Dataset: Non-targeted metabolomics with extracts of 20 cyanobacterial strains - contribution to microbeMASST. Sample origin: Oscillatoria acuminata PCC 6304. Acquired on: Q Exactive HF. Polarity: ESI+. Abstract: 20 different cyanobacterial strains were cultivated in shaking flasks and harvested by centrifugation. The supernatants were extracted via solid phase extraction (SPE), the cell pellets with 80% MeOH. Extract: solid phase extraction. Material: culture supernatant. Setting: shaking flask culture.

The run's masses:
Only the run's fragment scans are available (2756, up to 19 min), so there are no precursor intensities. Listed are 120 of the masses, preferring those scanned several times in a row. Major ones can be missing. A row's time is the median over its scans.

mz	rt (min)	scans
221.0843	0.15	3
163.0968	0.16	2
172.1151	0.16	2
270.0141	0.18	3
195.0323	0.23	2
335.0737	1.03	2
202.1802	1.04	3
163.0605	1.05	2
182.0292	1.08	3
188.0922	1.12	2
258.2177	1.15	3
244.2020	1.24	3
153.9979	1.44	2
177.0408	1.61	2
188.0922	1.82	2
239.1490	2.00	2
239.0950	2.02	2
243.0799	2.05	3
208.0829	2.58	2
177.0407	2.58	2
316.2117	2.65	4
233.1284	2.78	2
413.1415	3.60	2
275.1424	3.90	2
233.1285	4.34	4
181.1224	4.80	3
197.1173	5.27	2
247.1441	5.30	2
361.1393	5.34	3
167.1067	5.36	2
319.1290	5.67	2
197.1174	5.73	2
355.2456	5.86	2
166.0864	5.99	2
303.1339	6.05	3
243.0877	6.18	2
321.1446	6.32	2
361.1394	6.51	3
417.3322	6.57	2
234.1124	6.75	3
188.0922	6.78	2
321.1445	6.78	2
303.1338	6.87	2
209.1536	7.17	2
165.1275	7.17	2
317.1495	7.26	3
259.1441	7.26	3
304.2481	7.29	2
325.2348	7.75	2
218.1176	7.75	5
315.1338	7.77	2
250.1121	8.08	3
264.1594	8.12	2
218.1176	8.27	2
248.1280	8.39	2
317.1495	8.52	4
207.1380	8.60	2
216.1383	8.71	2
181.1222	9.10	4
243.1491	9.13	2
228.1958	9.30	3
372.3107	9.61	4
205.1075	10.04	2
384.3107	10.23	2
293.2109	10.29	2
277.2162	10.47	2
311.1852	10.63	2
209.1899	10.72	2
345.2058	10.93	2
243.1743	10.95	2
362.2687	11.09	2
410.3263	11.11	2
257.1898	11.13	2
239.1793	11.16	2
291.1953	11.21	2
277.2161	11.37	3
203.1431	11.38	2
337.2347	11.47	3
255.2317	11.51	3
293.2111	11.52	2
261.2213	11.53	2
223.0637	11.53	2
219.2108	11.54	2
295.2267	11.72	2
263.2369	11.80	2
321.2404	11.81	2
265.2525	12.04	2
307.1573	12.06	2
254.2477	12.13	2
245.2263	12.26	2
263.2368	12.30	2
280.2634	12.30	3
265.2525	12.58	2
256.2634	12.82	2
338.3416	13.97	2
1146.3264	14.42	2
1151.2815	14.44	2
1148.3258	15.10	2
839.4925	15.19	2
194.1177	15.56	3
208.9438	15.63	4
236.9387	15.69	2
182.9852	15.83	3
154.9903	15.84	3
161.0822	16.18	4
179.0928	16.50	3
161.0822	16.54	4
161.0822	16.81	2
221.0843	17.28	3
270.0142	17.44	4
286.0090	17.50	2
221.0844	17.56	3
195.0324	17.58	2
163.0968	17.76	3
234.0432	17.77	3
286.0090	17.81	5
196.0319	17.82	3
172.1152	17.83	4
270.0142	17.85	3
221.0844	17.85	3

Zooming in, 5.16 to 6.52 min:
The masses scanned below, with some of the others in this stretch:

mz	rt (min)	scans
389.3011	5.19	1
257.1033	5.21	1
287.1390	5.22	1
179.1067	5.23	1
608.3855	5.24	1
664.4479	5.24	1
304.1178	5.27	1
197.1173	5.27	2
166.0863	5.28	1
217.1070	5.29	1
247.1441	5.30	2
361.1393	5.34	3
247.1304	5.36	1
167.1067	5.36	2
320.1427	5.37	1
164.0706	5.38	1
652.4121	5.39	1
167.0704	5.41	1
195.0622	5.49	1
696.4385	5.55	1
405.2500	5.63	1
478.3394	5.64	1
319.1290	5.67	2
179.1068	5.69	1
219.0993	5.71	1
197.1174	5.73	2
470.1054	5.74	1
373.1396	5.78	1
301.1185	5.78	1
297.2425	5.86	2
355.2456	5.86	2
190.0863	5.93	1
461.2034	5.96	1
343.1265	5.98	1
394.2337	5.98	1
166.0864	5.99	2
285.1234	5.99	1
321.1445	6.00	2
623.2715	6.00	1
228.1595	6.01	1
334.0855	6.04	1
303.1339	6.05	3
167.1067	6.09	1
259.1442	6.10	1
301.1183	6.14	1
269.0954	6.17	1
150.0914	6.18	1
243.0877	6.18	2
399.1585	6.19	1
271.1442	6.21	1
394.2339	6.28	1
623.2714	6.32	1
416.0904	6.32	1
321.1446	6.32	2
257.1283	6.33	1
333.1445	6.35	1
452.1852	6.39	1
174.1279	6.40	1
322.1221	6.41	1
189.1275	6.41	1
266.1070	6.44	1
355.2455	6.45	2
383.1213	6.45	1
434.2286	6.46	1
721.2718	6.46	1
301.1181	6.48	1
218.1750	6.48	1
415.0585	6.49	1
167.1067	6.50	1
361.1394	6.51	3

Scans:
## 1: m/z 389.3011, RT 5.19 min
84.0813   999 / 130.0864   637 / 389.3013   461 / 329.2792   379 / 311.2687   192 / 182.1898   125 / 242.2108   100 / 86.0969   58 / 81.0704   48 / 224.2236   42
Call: Small ions: 130.0864 C6H12NO2+, 86.0969 C5H12N+, 84.0813 C5H10N+. Often a marker: 84.0813 (lysine or pipecolate immonium); isomers are possible.

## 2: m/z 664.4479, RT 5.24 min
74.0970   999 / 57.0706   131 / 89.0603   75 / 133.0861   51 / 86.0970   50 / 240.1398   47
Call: Small ions: 133.0861 C6H13O3+, 89.0603 C4H9O2+, 74.0970 C4H12N+.

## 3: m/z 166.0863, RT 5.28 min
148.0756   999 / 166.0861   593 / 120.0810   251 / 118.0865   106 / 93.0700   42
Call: C9H12NO2+; most likely C9H11NO2 as [M+H]+. No structure assigned.
Peak assignments: 93.0700 C7H9+ (loss of C2H3NO2) | 120.0810 C8H10N+ (loss of CH2O2) | 148.0756 C9H10NO+ (loss of H2O) | 166.0861 C9H12NO2+ (precursor)

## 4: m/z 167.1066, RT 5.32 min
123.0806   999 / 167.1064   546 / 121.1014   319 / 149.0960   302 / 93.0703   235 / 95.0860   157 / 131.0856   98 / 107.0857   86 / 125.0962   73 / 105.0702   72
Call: The ion is C10H15O2+.
Peak assignments: 93.0703 C7H9+ (loss of C3H6O2) | 95.0860 C7H11+ (loss of C3H4O2) | 105.0702 C8H9+ (loss of C2H6O2) | 107.0857 C8H11+ (loss of C2H4O2) | 121.1014 C9H13+ (loss of CH2O2) | 123.0806 C8H11O+ (loss of C2H4O) | 125.0962 C8H13O+ (loss of C2H2O) | 131.0856 C10H11+ (loss of 2 H2O) | 149.0960 C10H13O+ (loss of H2O) | 167.1064 C10H15O2+ (precursor)

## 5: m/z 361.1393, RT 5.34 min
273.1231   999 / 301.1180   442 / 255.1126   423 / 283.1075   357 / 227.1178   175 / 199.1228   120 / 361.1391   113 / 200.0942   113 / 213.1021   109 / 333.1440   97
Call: C18H21N2O6+; most likely C18H20N2O6 as [M+H]+. No structure assigned.

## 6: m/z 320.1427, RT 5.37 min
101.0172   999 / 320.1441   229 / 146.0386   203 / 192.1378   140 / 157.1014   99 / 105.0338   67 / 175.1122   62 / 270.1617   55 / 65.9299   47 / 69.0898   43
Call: Formula C16H21N3O2S ([M+H]+), rings plus double bonds: 8. No structure assigned.
Peak assignments: 101.0172 C3H5N2S+ | 105.0338 C7H5O+ | 146.0386 C4H8N3OS+ | 157.1014 C12H13+ | 175.1122 C12H15O+ | 192.1378 C12H18NO+ | 270.1617 C16H20N3O+ (loss of H2OS) | 320.1441 C16H22N3O2S+ (precursor)

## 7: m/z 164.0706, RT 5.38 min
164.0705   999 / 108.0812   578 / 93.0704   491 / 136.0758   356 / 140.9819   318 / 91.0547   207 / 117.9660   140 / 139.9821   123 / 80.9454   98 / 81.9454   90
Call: The ion is C9H10NO2+.
Peak assignments: 91.0547 C7H7+ (loss of C2H3NO2) | 93.0704 C7H9+ (loss of C2HNO2) | 108.0812 C7H10N+ (loss of C2O2) | 136.0758 C8H10NO+ (loss of CO) | 164.0705 C9H10NO2+ (precursor)

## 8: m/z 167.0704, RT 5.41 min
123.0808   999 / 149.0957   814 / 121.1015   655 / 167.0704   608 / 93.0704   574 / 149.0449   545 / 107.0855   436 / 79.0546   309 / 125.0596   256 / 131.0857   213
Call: The ion is C9H11O3+. A better scan would help confirm this.
Peak assignments: 79.0546 C6H7+ (loss of C3H4O3) | 93.0704 C7H9+ (loss of C2H2O3) | 123.0808 C8H11O+ (loss of CO2) | 125.0596 C7H9O2+ (loss of C2H2O) | 167.0704 C9H11O3+ (precursor)

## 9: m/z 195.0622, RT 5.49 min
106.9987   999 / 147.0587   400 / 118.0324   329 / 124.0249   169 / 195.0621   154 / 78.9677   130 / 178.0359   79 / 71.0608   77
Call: C6H15N2OS2+; most likely C6H14N2OS2 as [M+H]+. No structure assigned.
Peak assignments: 71.0608 C3H7N2+ | 78.9677 CH3S2+ | 106.9987 C3H7S2+ (loss of C3H8N2O) | 118.0324 C4H8NOS+ (loss of C2H7NS) | 124.0249 C3H10NS2+ (loss of C3H5NO) | 147.0587 C5H11N2OS+ (loss of CH4S) | 178.0359 C6H12NOS2+ (loss of NH3) | 195.0621 C6H15N2OS2+ (precursor)

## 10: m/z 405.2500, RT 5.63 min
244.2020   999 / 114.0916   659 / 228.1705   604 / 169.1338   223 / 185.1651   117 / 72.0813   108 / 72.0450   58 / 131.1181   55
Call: Small ions: 169.1338 C9H17N2O+, 131.1181 C6H15N2O+, 114.0916 C6H12NO+, 72.0813 C4H10N+, 72.0450 C3H6NO+.

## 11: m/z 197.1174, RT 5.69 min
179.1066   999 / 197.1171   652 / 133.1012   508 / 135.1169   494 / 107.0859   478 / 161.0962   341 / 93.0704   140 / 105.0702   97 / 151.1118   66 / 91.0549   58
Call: Putatively Loliolide (C11H16O3, [M+H]+): CC1(C)CC(O)CC2(C)OC(=O)C=C12 No standard was run, so an isomer is possible. Belongs to Organoheterocyclic compounds > Benzofurans.
Peak assignments: 91.0549 C7H7+ | 93.0704 C7H9+ | 105.0702 C8H9+ (loss of C3H8O3) | 107.0859 C8H11+ (loss of C3H6O3) | 133.1012 C10H13+ (loss of CH2O2 + H2O) | 135.1169 C10H15+ (loss of CH2O3) | 151.1118 C10H15O+ (loss of CH2O2) | 161.0962 C11H13O+ (loss of 2 H2O) | 179.1066 C11H15O2+ (loss of H2O) | 197.1171 C11H17O3+ (precursor)

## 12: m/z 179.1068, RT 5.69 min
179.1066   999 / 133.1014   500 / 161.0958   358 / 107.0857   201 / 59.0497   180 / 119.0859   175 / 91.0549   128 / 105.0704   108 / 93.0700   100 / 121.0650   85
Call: Appears at about the same time as scan 11, and the two masses fit one molecule, C11H16O3, as [M+H]+ there and [M+H-H2O]+ here. So this ion is probably C11H15O2+.
Peak assignments: 59.0497 C3H7O+ | 91.0549 C7H7+ (loss of C4H8O2) | 93.0700 C7H9+ (loss of C4H6O2) | 105.0704 C8H9+ (loss of C3H6O2) | 107.0857 C8H11+ (loss of C3H4O2) | 119.0859 C9H11+ (loss of C2H4O2) | 121.0650 C8H9O+ (loss of C3H6O) | 133.1014 C10H13+ (loss of CH2O2) | 161.0958 C11H13O+ (loss of H2O) | 179.1066 C11H15O2+ (precursor)

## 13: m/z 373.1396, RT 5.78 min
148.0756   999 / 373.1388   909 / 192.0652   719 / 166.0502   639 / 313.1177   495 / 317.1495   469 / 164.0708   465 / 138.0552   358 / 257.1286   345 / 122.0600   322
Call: Ion formula probably C19H21N2O6+.
Peak assignments: 122.0600 C7H8NO+ | 138.0552 C7H8NO2+ | 148.0756 C9H10NO+ | 164.0708 C9H10NO2+ | 166.0502 C8H8NO3+ | 192.0652 C10H10NO3+ | 257.1286 C15H17N2O2+ | 373.1388 C19H21N2O6+ (precursor)

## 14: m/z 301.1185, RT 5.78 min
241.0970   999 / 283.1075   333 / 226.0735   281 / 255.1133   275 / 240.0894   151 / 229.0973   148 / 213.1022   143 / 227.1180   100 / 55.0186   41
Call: C16H17N2O4+; most likely C16H16N2O4 as [M+H]+. No structure assigned.
Peak assignments: 55.0186 C3H3O+ | 213.1022 C13H13N2O+ (loss of C3H4O3) | 226.0735 C13H10N2O2+• | 227.1180 C14H15N2O+ (loss of C2H2O3) | 229.0973 C13H13N2O2+ (loss of C3H4O2) | 240.0894 C14H12N2O2+• | 241.0970 C14H13N2O2+ (loss of C2H4O2) | 255.1133 C15H15N2O2+ (loss of CH2O2)
Possible structures for C16H16N2O4 [M+H]+ (probability): C=CC1=C(C)C(=CC2=NC(=O)C(CCC(=O)O)=C2C)NC1=O (0.14) | something else (0.86)

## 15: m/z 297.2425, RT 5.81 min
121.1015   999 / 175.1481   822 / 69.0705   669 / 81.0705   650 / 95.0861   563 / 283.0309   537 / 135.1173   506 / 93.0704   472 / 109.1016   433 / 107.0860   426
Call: The ion is C18H33O3+.
Peak assignments: 69.0705 C5H9+ | 81.0705 C6H9+ | 93.0704 C7H9+ | 95.0861 C7H11+ | 107.0860 C8H11+ | 109.1016 C8H13+ | 121.1015 C9H13+ | 135.1173 C10H15+

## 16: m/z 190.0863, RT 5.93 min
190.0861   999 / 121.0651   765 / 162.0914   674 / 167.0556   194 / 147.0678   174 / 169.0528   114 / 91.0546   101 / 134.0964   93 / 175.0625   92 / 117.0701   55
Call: The ion is C11H12NO2+.
Peak assignments: 91.0546 C7H7+ (loss of C4H5NO2) | 117.0701 C9H9+ (loss of C2H3NO2) | 121.0651 C8H9O+ (loss of C3H3NO) | 134.0964 C9H12N+ (loss of C2O2) | 147.0678 C9H9NO+• | 162.0914 C10H12NO+ (loss of CO) | 175.0625 C10H9NO2+• | 190.0861 C11H12NO2+ (precursor)

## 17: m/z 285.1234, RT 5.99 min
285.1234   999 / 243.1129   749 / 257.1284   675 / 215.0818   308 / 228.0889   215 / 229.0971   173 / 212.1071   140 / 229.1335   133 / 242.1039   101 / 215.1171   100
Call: The ion is C16H17N2O3+.
Peak assignments: 212.1071 C14H14NO+ (loss of C2H3NO2) | 215.0818 C12H11N2O2+ (loss of C4H6O) | 229.0971 C13H13N2O2+ (loss of C3H4O) | 229.1335 C14H17N2O+ (loss of C2O2) | 243.1129 C14H15N2O2+ (loss of C2H2O) | 257.1284 C15H17N2O2+ (loss of CO) | 285.1234 C16H17N2O3+ (precursor)

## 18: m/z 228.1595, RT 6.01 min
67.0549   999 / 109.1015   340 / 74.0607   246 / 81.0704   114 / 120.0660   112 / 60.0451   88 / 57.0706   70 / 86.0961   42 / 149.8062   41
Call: The ion is C12H22NO3+. Class: Carboxylic acids and derivatives.
Peak assignments: 57.0706 C4H9+ | 60.0451 C2H6NO+ | 67.0549 C5H7+ | 74.0607 C3H8NO+ | 81.0704 C6H9+ | 86.0961 C5H12N+ | 109.1015 C8H13+ | 120.0660 C4H10NO3+
Possible structures for C12H21NO3 [M+H]+ (probability): CCCC=CC=CCNC(C(=O)O)C(C)O (in silico) (0.15) | something else (0.85)

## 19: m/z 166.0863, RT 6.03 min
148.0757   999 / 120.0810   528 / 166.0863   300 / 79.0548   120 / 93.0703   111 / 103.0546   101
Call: C9H12NO2+; most likely C9H11NO2 as [M+H]+. No structure assigned.
Peak assignments: 79.0548 C6H7+ (loss of C3H5NO2) | 93.0703 C7H9+ (loss of C2H3NO2) | 103.0546 C8H7+ (loss of CH5NO2) | 120.0810 C8H10N+ (loss of CH2O2) | 148.0757 C9H10NO+ (loss of H2O) | 166.0863 C9H12NO2+ (precursor)

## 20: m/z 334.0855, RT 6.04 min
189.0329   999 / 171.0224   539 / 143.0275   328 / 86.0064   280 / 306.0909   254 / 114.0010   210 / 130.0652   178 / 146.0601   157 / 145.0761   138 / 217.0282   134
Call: C15H16N3O4S+; most likely C15H15N3O4S as [M+H]+. No structure assigned. Class: Carboxylic acids and derivatives.
Peak assignments: 86.0064 C3H4NS+ | 114.0010 C4H4NOS+ | 130.0652 C9H8N+ | 143.0275 C5H7N2OS+ | 145.0761 C9H9N2+ | 146.0601 C9H8NO+ | 171.0224 C6H7N2O2S+ | 189.0329 C6H9N2O3S+ | 217.0282 C7H9N2O4S+ | 306.0909 C14H16N3O3S+ (loss of CO)
Possible structures for C15H15N3O4S [M+H]+ (probability): O=C(O)CNC(=O)C1CSC(c2c[nH]c3ccccc23)C(=O)N1 (in silico) (0.15) | O=CN1C(C(=O)NCC(=O)O)CSC1c1c[nH]c2ccccc12 (in silico) (0.03) | something else (0.82)

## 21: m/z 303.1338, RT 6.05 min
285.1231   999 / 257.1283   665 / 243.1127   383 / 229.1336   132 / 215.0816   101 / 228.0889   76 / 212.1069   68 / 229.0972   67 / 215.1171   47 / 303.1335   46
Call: C16H19N2O4+; most likely C16H18N2O4 as [M+H]+. No structure assigned.
Peak assignments: 212.1069 C14H14NO+ (loss of C2H5NO3) | 215.0816 C12H11N2O2+ (loss of C4H8O2) | 229.0972 C13H13N2O2+ (loss of C3H6O2) | 229.1336 C14H17N2O+ (loss of C2H2O3) | 243.1127 C14H15N2O2+ (loss of C2H4O2) | 257.1283 C15H17N2O2+ (loss of CH2O2) | 303.1335 C16H19N2O4+ (precursor)
Possible structures for C16H18N2O4 [M+H]+ (probability): C=CC1=C(C)C(=CC2=C(C)C(CCC(=O)O)C(=O)N2)NC1=O (0.26) | C=CC1=C(C)C(=O)NC1=CC1=C(C)C(CCC(=O)O)C(=O)N1 (0.26) | something else (0.48)

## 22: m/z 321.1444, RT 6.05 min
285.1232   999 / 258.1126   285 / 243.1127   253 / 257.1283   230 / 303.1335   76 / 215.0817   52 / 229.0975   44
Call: C16H21N2O5+; most likely C16H20N2O5 as [M+H]+. No structure assigned.

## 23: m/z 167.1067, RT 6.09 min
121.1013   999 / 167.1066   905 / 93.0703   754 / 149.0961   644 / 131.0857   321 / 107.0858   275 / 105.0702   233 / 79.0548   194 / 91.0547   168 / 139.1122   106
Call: The ion is C10H15O2+.
Peak assignments: 79.0548 C6H7+ (loss of C4H8O2) | 91.0547 C7H7+ (loss of C3H8O2) | 93.0703 C7H9+ (loss of C3H6O2) | 105.0702 C8H9+ (loss of C2H6O2) | 107.0858 C8H11+ (loss of C2H4O2) | 121.1013 C9H13+ (loss of CH2O2) | 131.0857 C10H11+ (loss of 2 H2O) | 139.1122 C9H15O+ (loss of CO) | 149.0961 C10H13O+ (loss of H2O) | 167.1066 C10H15O2+ (precursor)

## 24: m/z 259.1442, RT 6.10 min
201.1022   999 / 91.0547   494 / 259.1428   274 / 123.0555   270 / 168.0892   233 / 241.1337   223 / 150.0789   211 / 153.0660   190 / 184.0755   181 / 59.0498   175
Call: C15H19N2O2+; most likely C15H18N2O2 as [M+H]+. No structure assigned.
Peak assignments: 59.0498 C3H7O+ | 91.0547 C7H7+ | 123.0555 C6H7N2O+ | 150.0789 C8H10N2O+• | 153.0660 C7H9N2O2+ | 168.0892 C8H12N2O2+• | 184.0755 C12H10NO+ (loss of C3H9NO) | 201.1022 C12H13N2O+ (loss of C3H6O) | 241.1337 C15H17N2O+ (loss of H2O) | 259.1428 C15H19N2O2+ (precursor)

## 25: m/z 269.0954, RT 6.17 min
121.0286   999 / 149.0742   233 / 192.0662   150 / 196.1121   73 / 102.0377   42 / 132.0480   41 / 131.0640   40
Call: C12H17N2O3S+; most likely C12H16N2O3S as [M+H]+. No structure assigned.
Peak assignments: 102.0377 C4H8NS+ | 121.0286 C7H5O2+ | 131.0640 C5H11N2S+ | 132.0480 C5H10NOS+ | 149.0742 C5H13N2OS+ | 192.0662 C10H10NO3+ (loss of C2H7NS)
Possible structures for C12H16N2O3S [M+H]+ (probability): O=C(CCNC(=O)c1ccc(O)cc1)NCCS (in silico) (0.21) | something else (0.79)

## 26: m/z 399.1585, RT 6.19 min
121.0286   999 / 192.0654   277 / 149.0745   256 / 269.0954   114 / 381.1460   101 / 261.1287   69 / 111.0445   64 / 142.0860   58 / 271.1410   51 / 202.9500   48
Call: C18H27N2O6S+; most likely C18H26N2O6S as [M+H]+. No structure assigned. Class: Carboxylic acids and derivatives.
Peak assignments: 111.0445 C6H7O2+ | 121.0286 C7H5O2+ | 142.0860 C7H12NO2+ | 149.0745 C5H13N2OS+ | 192.0654 C10H10NO3+ | 269.0954 C12H17N2O3S+
Possible structures for C18H26N2O6S [M+H]+ (probability): CC(C)(CO)C(O)C(=O)NCCC(=O)NCCSC(=O)c1ccc(O)cc1 (in silico) (0.10) | CC(C)(CO)C(O)C(=O)NCCC(=O)NCCSC(=O)c1ccccc1O (in silico) (0.06) | something else (0.84)

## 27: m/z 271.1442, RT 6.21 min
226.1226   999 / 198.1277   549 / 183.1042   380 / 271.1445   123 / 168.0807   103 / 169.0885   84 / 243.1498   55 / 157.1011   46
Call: C16H19N2O2+; most likely C16H18N2O2 as [M+H]+. No structure assigned.
Peak assignments: 157.1011 C12H13+ | 168.0807 C12H10N+ | 183.1042 C13H13N+• | 198.1277 C14H16N+ (loss of C2H3NO2) | 226.1226 C15H16NO+ (loss of CH3NO) | 243.1498 C15H19N2O+ (loss of CO) | 271.1445 C16H19N2O2+ (precursor)
Possible structures for C16H18N2O2 [M+H]+ (probability): CC1=CC(C)(C)N2C(=O)C(NC=O)c3cc(C)cc1c32 (0.07) | CC(=CCc1ccc2c(c1)NC(=O)C2=C(C)C)C(N)=O (0.07) | CC1=CC(C)(C)N2C(=O)C(NC=O)c3c(C)ccc1c32 (0.07) | something else (0.79)

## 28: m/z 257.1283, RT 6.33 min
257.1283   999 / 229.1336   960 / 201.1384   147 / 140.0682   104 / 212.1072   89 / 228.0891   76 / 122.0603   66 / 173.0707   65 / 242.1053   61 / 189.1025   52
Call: The ion is C15H17N2O2+.
Peak assignments: 122.0603 C7H8NO+ | 173.0707 C10H9N2O+ (loss of C5H8O) | 189.1025 C11H13N2O+ (loss of C4H4O) | 201.1384 C13H17N2+ (loss of C2O2) | 212.1072 C14H14NO+ (loss of CH3NO) | 229.1336 C14H17N2O+ (loss of CO) | 257.1283 C15H17N2O2+ (precursor)

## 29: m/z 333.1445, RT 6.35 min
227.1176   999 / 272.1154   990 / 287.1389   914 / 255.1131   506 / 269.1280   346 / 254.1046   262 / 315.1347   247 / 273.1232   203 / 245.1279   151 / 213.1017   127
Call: C17H21N2O5+; most likely C17H20N2O5 as [M+H]+. No structure assigned.
Peak assignments: 227.1176 C14H15N2O+ | 255.1131 C15H15N2O2+ (loss of C2H6O3) | 272.1154 C15H16N2O3+• | 273.1232 C15H17N2O3+ (loss of C2H4O2) | 287.1389 C16H19N2O3+ (loss of CH2O2) | 315.1347 C17H19N2O4+ (loss of H2O)

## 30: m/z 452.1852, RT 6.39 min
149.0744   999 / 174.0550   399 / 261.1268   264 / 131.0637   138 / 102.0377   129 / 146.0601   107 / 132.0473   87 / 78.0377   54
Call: Tentative formulas, best first: C21H30N3O6S+, score 0.54. The first would be C21H29N3O6S as [M+H]+. Under C21H30N3O6S+: fragments: 261.1268 C11H21N2O3S+, 174.0550 C10H8NO2+, 149.0744 C5H13N2OS+, 146.0601 C9H8NO+, 132.0473 C5H10NOS+, 131.0637 C5H11N2S+, 102.0377 C4H8NS+, 78.0377 C2H8NS+.

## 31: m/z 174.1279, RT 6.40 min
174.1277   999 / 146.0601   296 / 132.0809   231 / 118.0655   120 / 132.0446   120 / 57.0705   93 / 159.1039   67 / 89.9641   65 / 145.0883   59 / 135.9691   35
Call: [M+H]+ of C12H15N; best candidate, uncertain: 2,2,4-Trimethyl-1,2-dihydroquinoline, CC1=CC(C)(C)Nc2ccccc21.
Peak assignments: 57.0705 C4H9+ | 118.0655 C8H8N+ (loss of C4H8) | 132.0809 C9H10N+ (loss of C3H6) | 145.0883 C10H11N+• | 159.1039 C11H13N+• | 174.1277 C12H16N+ (precursor)
Possible structures for C12H15N [M+H]+ (probability): 2,2,4-Trimethyl-1,2-dihydroquinoline, CC1=CC(C)(C)Nc2ccccc21 (0.51) | something else (0.49)

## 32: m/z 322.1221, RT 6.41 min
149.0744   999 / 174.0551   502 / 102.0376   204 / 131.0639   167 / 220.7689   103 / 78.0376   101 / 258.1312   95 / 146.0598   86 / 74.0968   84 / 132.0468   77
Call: Ion C15H20N3O3S+; neutral C15H19N3O3S, RDBE 8; structure open.
Peak assignments: 74.0968 C4H12N+ | 78.0376 C2H8NS+ | 102.0376 C4H8NS+ | 131.0639 C5H11N2S+ | 146.0598 C9H8NO+ | 149.0744 C5H13N2OS+ | 174.0551 C10H8NO2+

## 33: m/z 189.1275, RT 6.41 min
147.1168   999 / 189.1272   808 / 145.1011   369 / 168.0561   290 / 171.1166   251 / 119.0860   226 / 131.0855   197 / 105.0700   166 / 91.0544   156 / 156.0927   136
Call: The ion is C13H17O+.
Peak assignments: 91.0544 C7H7+ (loss of C6H10O) | 105.0700 C8H9+ (loss of C5H8O) | 119.0860 C9H11+ (loss of C4H6O) | 131.0855 C10H11+ (loss of C3H6O) | 145.1011 C11H13+ (loss of C2H4O) | 147.1168 C11H15+ (loss of C2H2O) | 171.1166 C13H15+ (loss of H2O) | 189.1272 C13H17O+ (precursor)

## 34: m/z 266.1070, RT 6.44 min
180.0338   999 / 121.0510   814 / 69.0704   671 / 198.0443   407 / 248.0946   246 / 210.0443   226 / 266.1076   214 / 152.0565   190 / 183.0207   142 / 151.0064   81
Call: C11H16N5OS+; most likely C11H15N5OS as [M+H]+. No structure assigned. Class: Imidazopyrimidines.
Peak assignments: 69.0704 C5H9+ | 121.0510 C5H5N4+ | 152.0565 C5H6N5O+ | 180.0338 C6H6N5S+ (loss of C5H10O) | 183.0207 C5H5N5OS+• | 198.0443 C6H8N5OS+ (loss of C5H8) | 210.0443 C7H8N5OS+ (loss of C4H8) | 266.1076 C11H16N5OS+ (precursor)
Possible structures for C11H15N5OS [M+H]+ (probability): CC(C)=CCNc1nc(S(C)=O)nc2nc[nH]c12 (in silico) (0.21) | something else (0.79)

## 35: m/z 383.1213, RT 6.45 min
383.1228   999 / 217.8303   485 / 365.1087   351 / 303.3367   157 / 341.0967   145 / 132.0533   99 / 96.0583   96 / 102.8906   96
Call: The ion is C18H20N2NaO6+. Another ion of the same compound would help confirm this.

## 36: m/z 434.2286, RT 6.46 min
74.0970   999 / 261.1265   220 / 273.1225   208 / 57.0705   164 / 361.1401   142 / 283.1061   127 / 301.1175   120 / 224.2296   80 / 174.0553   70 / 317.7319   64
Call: Small ions: 74.0970 C4H12N+, 57.0705 C4H9+.

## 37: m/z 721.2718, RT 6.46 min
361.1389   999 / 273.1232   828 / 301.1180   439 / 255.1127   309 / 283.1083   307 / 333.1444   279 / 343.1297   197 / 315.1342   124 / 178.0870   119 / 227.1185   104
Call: C36H41N4O12+; most likely C18H20N2O6 as [2M+H]+. No structure assigned. Another ion of the same compound would help confirm this.
Peak assignments: 178.0870 C10H12NO2+ | 227.1185 C14H15N2O+ | 255.1127 C15H15N2O2+ | 273.1232 C15H17N2O3+ | 283.1083 C16H15N2O3+ | 315.1342 C17H19N2O4+ | 343.1297 C18H19N2O5+

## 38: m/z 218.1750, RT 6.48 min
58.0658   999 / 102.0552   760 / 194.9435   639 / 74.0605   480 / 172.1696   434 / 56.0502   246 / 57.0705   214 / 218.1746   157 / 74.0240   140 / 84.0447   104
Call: [M+H]+ of C11H23NO3; best candidate, uncertain: 2-amino-4-heptoxybutanoic acid, CCCCCCCOCCC(N)C(=O)O. Class: Carboxylic acids and derivatives.
Peak assignments: 56.0502 C3H6N+ | 57.0705 C4H9+ | 58.0658 C3H8N+ | 74.0240 C2H4NO2+ | 74.0605 C3H8NO+ | 84.0447 C4H6NO+ | 102.0552 C4H8NO2+ | 172.1696 C10H22NO+ (loss of CH2O2) | 218.1746 C11H24NO3+ (precursor)
Possible structures for C11H23NO3 [M+H]+ (probability): 2-amino-4-heptoxybutanoic acid, CCCCCCCOCCC(N)C(=O)O (0.61) | something else (0.39)

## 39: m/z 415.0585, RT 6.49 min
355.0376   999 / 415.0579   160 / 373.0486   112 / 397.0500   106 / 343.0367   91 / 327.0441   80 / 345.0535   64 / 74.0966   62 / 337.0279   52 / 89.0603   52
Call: Precursor loses H2O to 397.0500, C2H2O to 373.0486, C2H4O2 to 355.0376. Small ions: 89.0603 C4H9O2+, 74.0966 C4H12N+.

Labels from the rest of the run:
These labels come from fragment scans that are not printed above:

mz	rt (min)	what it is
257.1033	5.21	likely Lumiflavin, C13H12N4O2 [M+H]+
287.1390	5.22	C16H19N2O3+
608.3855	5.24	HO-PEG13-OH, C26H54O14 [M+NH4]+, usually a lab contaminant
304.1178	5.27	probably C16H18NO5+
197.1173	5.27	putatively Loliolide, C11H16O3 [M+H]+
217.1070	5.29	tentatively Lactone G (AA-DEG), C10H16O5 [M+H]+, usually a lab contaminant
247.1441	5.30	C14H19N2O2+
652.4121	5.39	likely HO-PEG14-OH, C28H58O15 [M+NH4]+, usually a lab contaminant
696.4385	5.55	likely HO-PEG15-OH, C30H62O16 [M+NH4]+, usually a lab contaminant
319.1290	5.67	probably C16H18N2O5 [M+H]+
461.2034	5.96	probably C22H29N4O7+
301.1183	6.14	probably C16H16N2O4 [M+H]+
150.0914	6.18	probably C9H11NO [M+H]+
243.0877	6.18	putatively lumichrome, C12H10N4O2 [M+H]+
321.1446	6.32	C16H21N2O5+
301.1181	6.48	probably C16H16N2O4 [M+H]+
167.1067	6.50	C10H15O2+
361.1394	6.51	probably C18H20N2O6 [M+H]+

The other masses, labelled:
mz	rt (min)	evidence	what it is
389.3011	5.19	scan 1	unknown
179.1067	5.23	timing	probably [M+H-H2O]+ of the molecule that gives 197.1173 (putatively Loliolide)
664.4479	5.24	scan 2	unknown
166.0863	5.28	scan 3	probably C9H11NO2 [M+H]+
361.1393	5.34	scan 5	probably C18H20N2O6 [M+H]+
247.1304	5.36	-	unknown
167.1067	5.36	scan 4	C10H15O2+
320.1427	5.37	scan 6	probably C16H21N3O2S [M+H]+
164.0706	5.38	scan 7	C9H10NO2+
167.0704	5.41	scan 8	probably C9H11O3+
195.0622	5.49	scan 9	probably C6H14N2OS2 [M+H]+
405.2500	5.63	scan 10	unknown
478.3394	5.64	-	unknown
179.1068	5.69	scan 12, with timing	probably [M+H-H2O]+ of the molecule that gives 197.1174 (putatively Loliolide)
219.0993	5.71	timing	probably [M+Na]+ of the molecule that gives 197.1174 (putatively Loliolide)
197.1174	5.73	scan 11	putatively Loliolide, C11H16O3 [M+H]+
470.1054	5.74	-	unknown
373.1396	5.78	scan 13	tentatively C19H21N2O6+
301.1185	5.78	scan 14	probably C16H16N2O4 [M+H]+
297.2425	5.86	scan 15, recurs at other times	C18H33O3+ (perhaps background, or a peak's tail)
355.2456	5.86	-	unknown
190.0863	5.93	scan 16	C11H12NO2+
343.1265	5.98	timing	probably [M+Na]+ of the molecule that gives 321.1445 (C16H20N2O5)
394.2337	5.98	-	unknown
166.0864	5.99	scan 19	probably C9H11NO2 [M+H]+
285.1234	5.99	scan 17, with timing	probably [M+H-2H2O]+ of the molecule that gives 321.1445 (C16H20N2O5)
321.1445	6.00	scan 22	probably C16H20N2O5 [M+H]+
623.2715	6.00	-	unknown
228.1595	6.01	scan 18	C12H22NO3+
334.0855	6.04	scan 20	probably C15H15N3O4S [M+H]+
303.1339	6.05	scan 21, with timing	probably [M+H-H2O]+ of the molecule that gives 321.1445 (C16H20N2O5)
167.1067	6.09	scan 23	C10H15O2+
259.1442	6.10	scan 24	probably C15H18N2O2 [M+H]+
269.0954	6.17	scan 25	probably C12H16N2O3S [M+H]+
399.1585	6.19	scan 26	probably C18H26N2O6S [M+H]+
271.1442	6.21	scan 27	probably C16H18N2O2 [M+H]+
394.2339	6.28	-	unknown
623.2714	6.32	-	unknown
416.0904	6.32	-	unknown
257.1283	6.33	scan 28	C15H17N2O2+
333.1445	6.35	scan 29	probably C17H20N2O5 [M+H]+
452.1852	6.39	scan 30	unknown
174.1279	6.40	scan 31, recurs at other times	tentatively 2,2,4-Trimethyl-1,2-dihydroquinoline, C12H15N [M+H]+, usually a lab contaminant (perhaps background, or a peak's tail)
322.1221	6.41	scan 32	C15H20N3O3S+
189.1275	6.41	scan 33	C13H17O+
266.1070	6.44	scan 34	probably C11H15N5OS [M+H]+
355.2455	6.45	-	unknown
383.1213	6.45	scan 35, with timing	probably [M+Na]+ of the molecule that gives 361.1394 (C18H20N2O6)
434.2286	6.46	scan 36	unknown
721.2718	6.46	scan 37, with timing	probably [2M+H]+ of the molecule that gives 361.1394 (C18H20N2O6)
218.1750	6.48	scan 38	tentatively 2-amino-4-heptoxybutanoic acid, C11H23NO3 [M+H]+
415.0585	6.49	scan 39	unknown

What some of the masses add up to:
- At 5.27 min, 2 masses probably come from one molecule, putatively Loliolide (C11H16O3): 197.1173 [M+H]+ and 179.1067 [M+H-H2O]+.
- At 5.73 min, 3 masses probably come from one molecule, putatively Loliolide (C11H16O3): 197.1174 [M+H]+, 219.0993 [M+Na]+ and 179.1068 [M+H-H2O]+.
- At 6.00 min, 4 masses probably come from one molecule, C16H20N2O5: 321.1445 [M+H]+, 343.1265 [M+Na]+, 303.1339 [M+H-H2O]+ and 285.1234 [M+H-2H2O]+.
- At 6.51 min, 3 masses probably come from one molecule, C18H20N2O6: 361.1394 [M+H]+, 383.1213 [M+Na]+ and 721.2718 [2M+H]+.